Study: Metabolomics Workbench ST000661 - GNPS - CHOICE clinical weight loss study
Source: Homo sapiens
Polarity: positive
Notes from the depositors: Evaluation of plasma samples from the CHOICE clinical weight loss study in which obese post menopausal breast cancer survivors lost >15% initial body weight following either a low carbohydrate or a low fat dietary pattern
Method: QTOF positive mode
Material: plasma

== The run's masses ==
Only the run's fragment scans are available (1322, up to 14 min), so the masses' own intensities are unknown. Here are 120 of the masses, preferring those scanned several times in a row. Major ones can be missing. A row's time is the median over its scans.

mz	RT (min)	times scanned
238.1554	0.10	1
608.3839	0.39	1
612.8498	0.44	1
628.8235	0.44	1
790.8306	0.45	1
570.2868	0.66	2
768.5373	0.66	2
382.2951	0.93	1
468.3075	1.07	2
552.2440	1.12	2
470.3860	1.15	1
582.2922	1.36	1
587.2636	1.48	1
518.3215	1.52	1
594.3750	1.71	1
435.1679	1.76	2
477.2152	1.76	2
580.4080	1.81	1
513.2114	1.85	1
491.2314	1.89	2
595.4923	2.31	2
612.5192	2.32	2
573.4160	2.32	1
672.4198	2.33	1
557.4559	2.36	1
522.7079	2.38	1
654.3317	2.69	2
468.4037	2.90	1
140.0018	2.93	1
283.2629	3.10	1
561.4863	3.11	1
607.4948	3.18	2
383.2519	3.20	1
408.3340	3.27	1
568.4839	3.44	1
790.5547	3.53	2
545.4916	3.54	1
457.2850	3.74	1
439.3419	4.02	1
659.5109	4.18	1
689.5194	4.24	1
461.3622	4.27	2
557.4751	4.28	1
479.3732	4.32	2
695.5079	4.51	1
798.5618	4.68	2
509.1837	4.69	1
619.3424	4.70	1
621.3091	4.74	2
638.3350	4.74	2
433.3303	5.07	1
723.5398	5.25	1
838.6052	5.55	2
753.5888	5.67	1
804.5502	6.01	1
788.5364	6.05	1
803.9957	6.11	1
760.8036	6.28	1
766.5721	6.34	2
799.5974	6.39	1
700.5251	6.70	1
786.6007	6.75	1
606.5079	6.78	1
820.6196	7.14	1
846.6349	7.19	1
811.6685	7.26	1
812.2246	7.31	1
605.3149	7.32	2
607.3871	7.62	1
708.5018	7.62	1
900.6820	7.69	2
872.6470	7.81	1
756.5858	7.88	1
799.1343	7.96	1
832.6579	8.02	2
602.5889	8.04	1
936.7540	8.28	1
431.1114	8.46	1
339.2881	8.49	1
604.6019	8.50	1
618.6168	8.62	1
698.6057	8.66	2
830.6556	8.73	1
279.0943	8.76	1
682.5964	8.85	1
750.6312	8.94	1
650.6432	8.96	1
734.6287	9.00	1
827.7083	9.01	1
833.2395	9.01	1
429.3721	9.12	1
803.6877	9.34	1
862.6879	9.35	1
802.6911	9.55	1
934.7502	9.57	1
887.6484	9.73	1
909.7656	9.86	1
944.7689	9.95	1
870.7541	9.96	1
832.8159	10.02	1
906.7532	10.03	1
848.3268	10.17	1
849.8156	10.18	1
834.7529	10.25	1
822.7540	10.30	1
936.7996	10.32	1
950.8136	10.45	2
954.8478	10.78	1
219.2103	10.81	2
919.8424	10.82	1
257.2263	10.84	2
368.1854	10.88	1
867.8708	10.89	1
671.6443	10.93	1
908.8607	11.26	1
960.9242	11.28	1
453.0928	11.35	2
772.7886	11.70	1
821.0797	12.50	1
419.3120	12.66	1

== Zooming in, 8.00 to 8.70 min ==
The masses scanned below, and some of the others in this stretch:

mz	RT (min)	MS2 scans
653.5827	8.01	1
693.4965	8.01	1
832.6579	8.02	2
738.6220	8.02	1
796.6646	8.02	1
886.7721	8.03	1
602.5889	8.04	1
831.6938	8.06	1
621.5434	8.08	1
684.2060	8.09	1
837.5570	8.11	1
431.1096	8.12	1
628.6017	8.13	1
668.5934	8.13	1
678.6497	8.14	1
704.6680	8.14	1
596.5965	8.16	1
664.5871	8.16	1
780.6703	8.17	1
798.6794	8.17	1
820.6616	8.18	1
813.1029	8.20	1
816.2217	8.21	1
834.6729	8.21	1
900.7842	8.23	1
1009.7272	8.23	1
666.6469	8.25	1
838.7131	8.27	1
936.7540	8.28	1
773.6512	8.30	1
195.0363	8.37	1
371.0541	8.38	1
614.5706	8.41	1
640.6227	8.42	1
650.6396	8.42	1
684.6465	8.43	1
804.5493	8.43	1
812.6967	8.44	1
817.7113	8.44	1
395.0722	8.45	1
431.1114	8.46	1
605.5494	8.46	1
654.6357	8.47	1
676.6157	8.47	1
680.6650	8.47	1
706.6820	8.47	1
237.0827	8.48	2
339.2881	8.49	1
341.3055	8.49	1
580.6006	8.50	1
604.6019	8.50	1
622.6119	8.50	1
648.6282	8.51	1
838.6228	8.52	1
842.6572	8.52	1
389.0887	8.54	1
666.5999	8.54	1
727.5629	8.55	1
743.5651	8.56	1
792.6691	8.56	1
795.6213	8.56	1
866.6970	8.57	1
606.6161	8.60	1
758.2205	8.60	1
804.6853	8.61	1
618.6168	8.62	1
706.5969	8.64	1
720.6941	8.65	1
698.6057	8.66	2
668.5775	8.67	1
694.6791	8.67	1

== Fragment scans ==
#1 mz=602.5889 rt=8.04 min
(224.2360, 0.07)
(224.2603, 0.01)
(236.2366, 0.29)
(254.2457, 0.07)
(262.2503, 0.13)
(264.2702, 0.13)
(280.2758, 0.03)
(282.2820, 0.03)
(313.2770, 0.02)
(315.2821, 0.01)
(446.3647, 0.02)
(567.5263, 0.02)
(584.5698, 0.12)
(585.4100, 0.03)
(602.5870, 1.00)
Level 3: Cer 40:2;O2 | C40H77NO3 | [M+H-H2O]+. Sum composition; the individual chains are not resolved.
Annotated peaks: 602.5870 = C40H76NO2+ (precursor); 264.2702 = C18H34N+; 236.2366 = C16H30N+

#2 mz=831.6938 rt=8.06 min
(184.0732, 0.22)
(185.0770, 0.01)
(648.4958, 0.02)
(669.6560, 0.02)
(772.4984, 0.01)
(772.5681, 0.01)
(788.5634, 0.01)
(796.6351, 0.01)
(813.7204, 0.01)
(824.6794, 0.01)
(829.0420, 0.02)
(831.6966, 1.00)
Ion C47H96N2O7P+, likely [M+H]+ of C47H95N2O7P; structure open.
Annotated peaks: 831.6966 = C47H96N2O7P+ (precursor); 669.6560 = C46H85O2+; 648.4958 = C35H71NO7P+ (loss of C12H25N); 184.0732 = C5H15NO4P+

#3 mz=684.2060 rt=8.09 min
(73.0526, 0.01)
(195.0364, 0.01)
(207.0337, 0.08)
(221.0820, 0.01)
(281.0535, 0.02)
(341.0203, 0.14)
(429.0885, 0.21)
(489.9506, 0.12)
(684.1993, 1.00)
Likely siloxane background ion. A better scan would help confirm this.

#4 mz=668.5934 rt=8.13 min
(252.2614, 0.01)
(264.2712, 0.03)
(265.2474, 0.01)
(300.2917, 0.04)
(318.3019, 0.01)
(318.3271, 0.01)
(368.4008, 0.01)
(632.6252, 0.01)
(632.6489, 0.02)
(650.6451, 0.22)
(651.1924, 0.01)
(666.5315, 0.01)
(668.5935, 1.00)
The ion is C42H79NNaO3+. This ion alone may not settle the call.

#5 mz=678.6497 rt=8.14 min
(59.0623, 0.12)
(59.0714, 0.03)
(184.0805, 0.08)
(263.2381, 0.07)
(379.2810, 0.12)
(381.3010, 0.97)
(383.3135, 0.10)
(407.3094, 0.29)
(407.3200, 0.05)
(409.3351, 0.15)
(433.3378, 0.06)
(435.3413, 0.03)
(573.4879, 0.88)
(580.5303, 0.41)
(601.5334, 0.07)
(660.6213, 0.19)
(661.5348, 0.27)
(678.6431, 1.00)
Likely inorganic or metal-containing ion. A better scan would help confirm this.

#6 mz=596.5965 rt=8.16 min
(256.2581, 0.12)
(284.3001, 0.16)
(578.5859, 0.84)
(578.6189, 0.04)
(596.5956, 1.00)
The ion is C38H78NO3+. This ion alone may not settle the call.
Annotated peaks: 596.5956 = C38H78NO3+ (precursor); 578.5859 = C38H76NO2+ (loss of H2O)

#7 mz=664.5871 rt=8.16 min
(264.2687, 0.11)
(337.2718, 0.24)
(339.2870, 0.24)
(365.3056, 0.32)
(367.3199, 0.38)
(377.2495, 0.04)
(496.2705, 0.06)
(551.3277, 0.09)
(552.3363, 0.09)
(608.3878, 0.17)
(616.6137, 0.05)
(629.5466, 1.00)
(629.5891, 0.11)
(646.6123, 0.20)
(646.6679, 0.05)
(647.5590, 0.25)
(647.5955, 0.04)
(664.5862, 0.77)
Level 3: DG 38:3 | C41H74O5 | [M+NH4]+.
Annotated peaks: 664.5862 = C41H78NO5+ (precursor); 647.5590 = C41H75O5+ (loss of NH3); 367.3199 = C23H43O3+; 365.3056 = C23H41O3+; 264.2687 = C18H34N+

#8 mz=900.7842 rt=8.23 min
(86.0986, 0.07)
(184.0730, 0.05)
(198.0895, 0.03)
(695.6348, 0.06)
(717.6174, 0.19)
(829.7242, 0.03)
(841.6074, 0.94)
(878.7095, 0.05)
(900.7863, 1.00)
Ion formula probably C57H104NO6+. The selected precursor is its M+2 isotope peak.

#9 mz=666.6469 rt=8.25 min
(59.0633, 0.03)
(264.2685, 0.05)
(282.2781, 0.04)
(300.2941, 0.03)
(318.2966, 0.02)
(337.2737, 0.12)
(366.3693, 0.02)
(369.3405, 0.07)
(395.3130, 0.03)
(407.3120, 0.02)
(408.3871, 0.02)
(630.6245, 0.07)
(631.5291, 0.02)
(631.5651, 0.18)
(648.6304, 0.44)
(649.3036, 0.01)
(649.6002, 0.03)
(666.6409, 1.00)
Likely inorganic or metal-containing ion. A better scan would help confirm this.

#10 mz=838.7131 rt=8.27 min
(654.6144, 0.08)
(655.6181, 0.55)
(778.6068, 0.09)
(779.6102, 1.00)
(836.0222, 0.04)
Ion formula probably C49H97N3O5P+. This ion alone may not settle the call.

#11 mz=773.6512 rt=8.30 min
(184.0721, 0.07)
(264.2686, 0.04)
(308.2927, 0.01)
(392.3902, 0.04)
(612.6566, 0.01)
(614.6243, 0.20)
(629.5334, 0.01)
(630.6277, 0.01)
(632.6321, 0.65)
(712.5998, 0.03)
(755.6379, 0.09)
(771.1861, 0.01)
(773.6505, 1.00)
The ion is C44H90N2O6P+. Likely class: Organic phosphoric acids and derivatives.
Annotated peaks: 773.6505 = C44H90N2O6P+ (precursor); 712.5998 = C42H83NO5P+ (loss of C2H7NO); 632.6321 = C42H82NO2+ (loss of C2H8NO4P); 614.6243 = C42H80NO+; 392.3902 = C26H50NO+; 264.2686 = C18H34N+

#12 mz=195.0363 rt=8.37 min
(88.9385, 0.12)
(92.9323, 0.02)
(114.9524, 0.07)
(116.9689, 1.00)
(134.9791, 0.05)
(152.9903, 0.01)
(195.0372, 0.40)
Likely inorganic or metal-containing ion.

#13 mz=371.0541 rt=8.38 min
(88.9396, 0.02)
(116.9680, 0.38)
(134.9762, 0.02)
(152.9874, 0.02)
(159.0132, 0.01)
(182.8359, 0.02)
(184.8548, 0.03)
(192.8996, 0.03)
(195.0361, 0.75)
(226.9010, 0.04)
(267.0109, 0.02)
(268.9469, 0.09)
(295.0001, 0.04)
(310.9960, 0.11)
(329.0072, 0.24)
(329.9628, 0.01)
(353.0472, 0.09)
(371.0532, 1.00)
Likely metal adduct ion.

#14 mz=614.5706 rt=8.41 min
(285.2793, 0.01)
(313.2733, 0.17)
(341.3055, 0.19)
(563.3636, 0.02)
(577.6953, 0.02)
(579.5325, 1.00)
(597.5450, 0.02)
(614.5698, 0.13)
The ion is C37H76NO5+. A better scan would help confirm this.

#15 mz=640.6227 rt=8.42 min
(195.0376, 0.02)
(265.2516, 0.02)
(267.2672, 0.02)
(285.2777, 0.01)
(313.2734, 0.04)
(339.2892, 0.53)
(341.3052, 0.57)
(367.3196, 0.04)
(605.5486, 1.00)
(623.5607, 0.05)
The ion is C40H82NO4+. Likely class: Glycerolipids.
Annotated peaks: 341.3052 = C21H41O3+; 339.2892 = C21H39O3+; 313.2734 = C19H37O3+

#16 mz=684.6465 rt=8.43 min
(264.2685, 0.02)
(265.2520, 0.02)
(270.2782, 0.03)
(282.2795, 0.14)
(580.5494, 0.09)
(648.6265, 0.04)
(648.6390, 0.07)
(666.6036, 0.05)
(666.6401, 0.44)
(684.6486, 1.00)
Tentatively the lipid Cer 42:0;O4 (C42H85NO5, [M+H]+).
Annotated peaks: 684.6486 = C42H86NO5+ (precursor); 666.6401 = C42H84NO4+ (loss of H2O); 282.2795 = C18H36NO+; 265.2520 = C18H33O+

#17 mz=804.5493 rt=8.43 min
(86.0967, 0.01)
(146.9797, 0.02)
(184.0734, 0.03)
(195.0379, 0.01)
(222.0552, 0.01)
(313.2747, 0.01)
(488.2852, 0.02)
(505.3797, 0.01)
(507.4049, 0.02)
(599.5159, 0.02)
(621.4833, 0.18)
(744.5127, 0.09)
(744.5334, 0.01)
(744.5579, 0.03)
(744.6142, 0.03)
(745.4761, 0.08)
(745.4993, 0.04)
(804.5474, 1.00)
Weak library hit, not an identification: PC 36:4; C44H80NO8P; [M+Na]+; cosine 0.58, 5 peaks. No formula scored well. Neutral losses: C3H9N to 745.4761.

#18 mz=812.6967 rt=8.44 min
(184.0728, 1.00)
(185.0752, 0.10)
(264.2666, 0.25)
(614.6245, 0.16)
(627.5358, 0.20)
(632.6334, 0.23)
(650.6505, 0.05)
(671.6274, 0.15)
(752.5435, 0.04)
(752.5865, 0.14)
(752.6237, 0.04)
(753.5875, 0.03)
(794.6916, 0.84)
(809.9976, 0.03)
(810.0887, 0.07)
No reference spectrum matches. No formula scored well. Neutral losses: H2O to 794.6916, C6H12O6 to 632.6334.

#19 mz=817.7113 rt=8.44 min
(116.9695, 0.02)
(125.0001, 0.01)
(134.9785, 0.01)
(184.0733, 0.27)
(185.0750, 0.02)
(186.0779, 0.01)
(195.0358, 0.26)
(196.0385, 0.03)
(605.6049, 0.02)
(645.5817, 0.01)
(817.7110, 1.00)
[M+H]+ of SM 42:0;O2, C47H97N2O6P (rule-based lipid annotation).
Annotated peaks: 817.7110 = C47H98N2O6P+ (precursor); 605.6049 = C44H77+; 184.0733 = C5H15NO4P+

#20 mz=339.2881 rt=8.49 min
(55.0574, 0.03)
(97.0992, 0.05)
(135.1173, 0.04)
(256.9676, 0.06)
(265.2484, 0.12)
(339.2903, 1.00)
Ion formula probably C21H39O3+.

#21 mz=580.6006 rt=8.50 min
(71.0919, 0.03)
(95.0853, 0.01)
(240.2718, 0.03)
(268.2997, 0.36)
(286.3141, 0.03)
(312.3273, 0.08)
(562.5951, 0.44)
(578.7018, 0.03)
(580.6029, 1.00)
Ion C38H78NO2+, likely [M+H]+ of C38H77NO2; structure open.
Chance of each structure for C38H77NO2 [M+H]+: 0.29 N-[(2S,3R)-3-hydroxyoctadecan-2-yl]icosanamide, CCCCCCCCCCCCCCCCCCCC(=O)NC(C)C(O)CCCCCCCCCCCCCCC; 0.10 N-(1-hydroxyoctadecan-2-yl)icosanamide, CCCCCCCCCCCCCCCCCCCC(=O)NC(CO)CCCCCCCCCCCCCCCC; 0.61 none of these
Annotated peaks: 580.6029 = C38H78NO2+ (precursor); 562.5951 = C38H76NO+ (loss of H2O); 312.3273 = C20H42NO+; 268.2997 = C18H38N+

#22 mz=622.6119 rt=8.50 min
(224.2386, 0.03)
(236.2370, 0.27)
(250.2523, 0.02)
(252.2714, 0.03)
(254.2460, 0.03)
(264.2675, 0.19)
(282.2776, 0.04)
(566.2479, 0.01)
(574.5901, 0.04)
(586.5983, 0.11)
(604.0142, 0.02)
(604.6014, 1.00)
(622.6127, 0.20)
Tentatively the lipid Cer 40:1;O2 (C40H79NO3, [M+H]+).
Annotated peaks: 622.6127 = C40H80NO3+ (precursor); 604.6014 = C40H78NO2+ (loss of H2O); 236.2370 = C16H30N+

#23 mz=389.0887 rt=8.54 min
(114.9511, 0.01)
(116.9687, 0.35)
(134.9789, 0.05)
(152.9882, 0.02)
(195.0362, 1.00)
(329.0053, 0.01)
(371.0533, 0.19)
Ion C18H15F2N4O2S+, likely [M+H]+ of C18H14F2N4O2S; structure open.
Chance of each structure for C18H14F2N4O2S [M+H]+: 0.43 CCOc1ccc2nc(NC(=O)c3ccc4nc(C(F)F)[nH]c4c3)sc2c1; 0.57 none of these
Annotated peaks: 371.0533 = C18H11F2N3O2S+•; 116.9687 = C3FNOS+•

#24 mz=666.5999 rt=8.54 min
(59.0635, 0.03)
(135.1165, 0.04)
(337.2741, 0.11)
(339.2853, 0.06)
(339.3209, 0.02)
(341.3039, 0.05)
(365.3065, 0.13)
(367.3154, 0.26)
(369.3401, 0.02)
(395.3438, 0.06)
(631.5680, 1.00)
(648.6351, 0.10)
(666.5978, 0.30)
Ion C41H80NO5+, likely [M+NH4]+ of C41H76O5; structure open. Likely class: Glycerolipids. A better scan would help confirm this.
Annotated peaks: 666.5978 = C41H80NO5+ (precursor); 631.5680 = C41H75O4+ (loss of H2O + NH3); 365.3065 = C23H41O3+; 337.2741 = C21H37O3+; 135.1165 = C10H15+

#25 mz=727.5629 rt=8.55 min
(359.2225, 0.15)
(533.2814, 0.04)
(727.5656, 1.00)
Ion formula probably C47H76NaO4+. This ion alone may not settle the call.
Annotated peaks: 727.5656 = C47H76NaO4+ (precursor); 359.2225 = C22H31O4+

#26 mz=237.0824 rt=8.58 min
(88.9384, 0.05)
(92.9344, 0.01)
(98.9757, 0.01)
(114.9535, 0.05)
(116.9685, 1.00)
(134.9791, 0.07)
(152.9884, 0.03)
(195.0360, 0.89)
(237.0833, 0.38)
Likely inorganic or metal-containing ion.

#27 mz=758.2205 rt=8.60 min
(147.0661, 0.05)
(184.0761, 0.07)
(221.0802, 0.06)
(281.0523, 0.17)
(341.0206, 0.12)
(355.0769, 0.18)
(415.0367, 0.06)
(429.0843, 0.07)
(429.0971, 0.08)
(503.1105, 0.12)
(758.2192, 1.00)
Likely siloxane background ion.

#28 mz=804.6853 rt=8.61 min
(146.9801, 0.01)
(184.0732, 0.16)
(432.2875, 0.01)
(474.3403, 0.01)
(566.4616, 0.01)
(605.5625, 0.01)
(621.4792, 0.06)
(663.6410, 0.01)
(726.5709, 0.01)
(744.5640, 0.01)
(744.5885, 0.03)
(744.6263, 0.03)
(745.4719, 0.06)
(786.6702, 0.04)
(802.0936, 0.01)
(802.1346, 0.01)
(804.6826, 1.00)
Tentatively the lipid LPC 38:0 (C46H94NO7P, [M+H]+).
Annotated peaks: 804.6826 = C46H95NO7P+ (precursor); 744.6263 = C43H87NO6P+ (loss of C3H8O); 605.5625 = C36H78O4P+ (loss of C10H17NO3); 432.2875 = C22H43NO5P+; 184.0732 = C5H15NO4P+

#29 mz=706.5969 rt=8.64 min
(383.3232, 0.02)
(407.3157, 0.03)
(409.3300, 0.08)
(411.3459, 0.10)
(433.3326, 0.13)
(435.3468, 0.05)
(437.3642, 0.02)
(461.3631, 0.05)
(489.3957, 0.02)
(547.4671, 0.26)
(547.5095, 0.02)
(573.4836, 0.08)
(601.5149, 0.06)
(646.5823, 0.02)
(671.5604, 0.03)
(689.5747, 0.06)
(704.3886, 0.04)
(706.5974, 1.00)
The ion is C43H80NO6+. Likely class: Glycerolipids.
Annotated peaks: 706.5974 = C43H80NO6+ (precursor); 689.5747 = C43H77O6+ (loss of NH3); 671.5604 = C43H75O5+ (loss of H2O + NH3); 547.5095 = C36H67O3+ (loss of C7H13NO3); 489.3957 = C31H53O4+; 461.3631 = C29H49O4+; 437.3642 = C27H49O4+; 435.3468 = C27H47O4+; 433.3326 = C27H45O4+; 411.3459 = C25H47O4+; 409.3300 = C25H45O4+; 407.3157 = C25H43O4+

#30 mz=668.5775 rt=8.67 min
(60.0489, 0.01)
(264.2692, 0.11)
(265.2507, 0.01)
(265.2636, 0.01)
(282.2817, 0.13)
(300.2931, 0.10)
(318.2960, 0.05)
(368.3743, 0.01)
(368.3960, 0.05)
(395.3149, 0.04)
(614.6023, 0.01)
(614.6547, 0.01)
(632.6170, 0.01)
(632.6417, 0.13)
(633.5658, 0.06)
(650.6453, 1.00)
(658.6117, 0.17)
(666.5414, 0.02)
Ion formula probably C40H78NO6+. A better scan would help confirm this.

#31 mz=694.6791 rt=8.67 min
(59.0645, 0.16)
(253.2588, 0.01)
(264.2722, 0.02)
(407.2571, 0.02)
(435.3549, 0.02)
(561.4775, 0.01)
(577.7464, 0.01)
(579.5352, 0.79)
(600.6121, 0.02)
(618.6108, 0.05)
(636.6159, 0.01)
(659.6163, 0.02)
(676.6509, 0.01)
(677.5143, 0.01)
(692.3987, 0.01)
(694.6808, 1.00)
Likely inorganic or metal-containing ion.

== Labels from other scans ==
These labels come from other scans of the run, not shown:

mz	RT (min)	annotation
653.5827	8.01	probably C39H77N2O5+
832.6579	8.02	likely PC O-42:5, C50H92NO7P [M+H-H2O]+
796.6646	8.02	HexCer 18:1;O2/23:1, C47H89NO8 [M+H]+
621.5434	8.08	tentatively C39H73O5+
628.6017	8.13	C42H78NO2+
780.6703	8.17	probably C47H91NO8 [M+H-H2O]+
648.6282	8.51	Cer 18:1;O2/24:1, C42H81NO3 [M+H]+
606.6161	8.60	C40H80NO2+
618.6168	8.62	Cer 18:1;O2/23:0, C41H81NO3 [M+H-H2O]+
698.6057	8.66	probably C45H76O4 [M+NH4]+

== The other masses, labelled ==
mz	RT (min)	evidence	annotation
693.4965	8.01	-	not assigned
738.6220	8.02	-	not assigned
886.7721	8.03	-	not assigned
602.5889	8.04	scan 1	Cer 40:2;O2, C40H77NO3 [M+H-H2O]+
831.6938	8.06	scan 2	probably C47H95N2O7P [M+H]+
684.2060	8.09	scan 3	probably a siloxane background ion
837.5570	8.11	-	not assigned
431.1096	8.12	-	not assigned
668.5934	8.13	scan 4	probably C42H79NNaO3+
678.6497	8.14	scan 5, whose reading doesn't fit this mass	not assigned
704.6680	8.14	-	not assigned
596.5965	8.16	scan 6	probably C38H78NO3+
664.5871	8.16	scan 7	DG 38:3, C41H74O5 [M+NH4]+
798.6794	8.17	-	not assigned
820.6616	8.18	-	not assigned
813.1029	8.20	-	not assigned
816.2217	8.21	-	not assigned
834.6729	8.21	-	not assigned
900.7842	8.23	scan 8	perhaps an isotope peak of C57H104NO6+
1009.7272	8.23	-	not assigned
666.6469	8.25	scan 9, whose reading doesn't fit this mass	not assigned
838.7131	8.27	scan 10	tentatively C49H97N3O5P+
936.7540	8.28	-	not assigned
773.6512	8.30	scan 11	C44H90N2O6P+
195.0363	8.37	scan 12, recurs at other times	probably an inorganic or metal-containing ion (perhaps background, or a peak's tail)
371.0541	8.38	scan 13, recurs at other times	probably a metal adduct ion (perhaps background, or a peak's tail)
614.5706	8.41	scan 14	probably C37H76NO5+
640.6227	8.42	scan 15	C40H82NO4+
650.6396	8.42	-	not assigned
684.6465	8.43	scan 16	tentatively Cer 42:0;O4, C42H85NO5 [M+H]+
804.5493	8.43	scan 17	not assigned
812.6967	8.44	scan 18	not assigned
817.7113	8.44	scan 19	SM 42:0;O2, C47H97N2O6P [M+H]+
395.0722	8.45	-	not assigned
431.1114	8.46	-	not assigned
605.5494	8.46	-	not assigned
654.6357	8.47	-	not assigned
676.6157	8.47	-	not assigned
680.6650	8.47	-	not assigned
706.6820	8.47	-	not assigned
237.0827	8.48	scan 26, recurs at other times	probably an inorganic or metal-containing ion (perhaps background, or a peak's tail)
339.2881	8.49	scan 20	tentatively C21H39O3+
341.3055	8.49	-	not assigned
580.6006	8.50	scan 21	probably C38H77NO2 [M+H]+
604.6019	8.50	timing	probably [M+H-H2O]+ of the molecule that gives 622.6119 (tentatively Cer 40:1;O2)
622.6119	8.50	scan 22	tentatively Cer 40:1;O2, C40H79NO3 [M+H]+
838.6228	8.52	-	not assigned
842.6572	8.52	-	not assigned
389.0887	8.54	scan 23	probably C18H14F2N4O2S [M+H]+
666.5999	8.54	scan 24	probably C41H76O5 [M+NH4]+
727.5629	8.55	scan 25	tentatively C47H76NaO4+
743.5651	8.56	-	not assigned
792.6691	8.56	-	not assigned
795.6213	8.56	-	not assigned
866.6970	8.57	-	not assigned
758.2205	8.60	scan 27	probably a siloxane background ion
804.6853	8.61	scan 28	tentatively LPC 38:0, C46H94NO7P [M+H]+
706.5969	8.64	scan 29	C43H80NO6+
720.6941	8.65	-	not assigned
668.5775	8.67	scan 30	tentatively C40H78NO6+
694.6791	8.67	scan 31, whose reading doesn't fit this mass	not assigned

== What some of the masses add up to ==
- At 8.50 min, 2 masses probably come from one molecule, tentatively Cer 40:1;O2 (C40H79NO3): 622.6119 [M+H]+ and 604.6019 [M+H-H2O]+.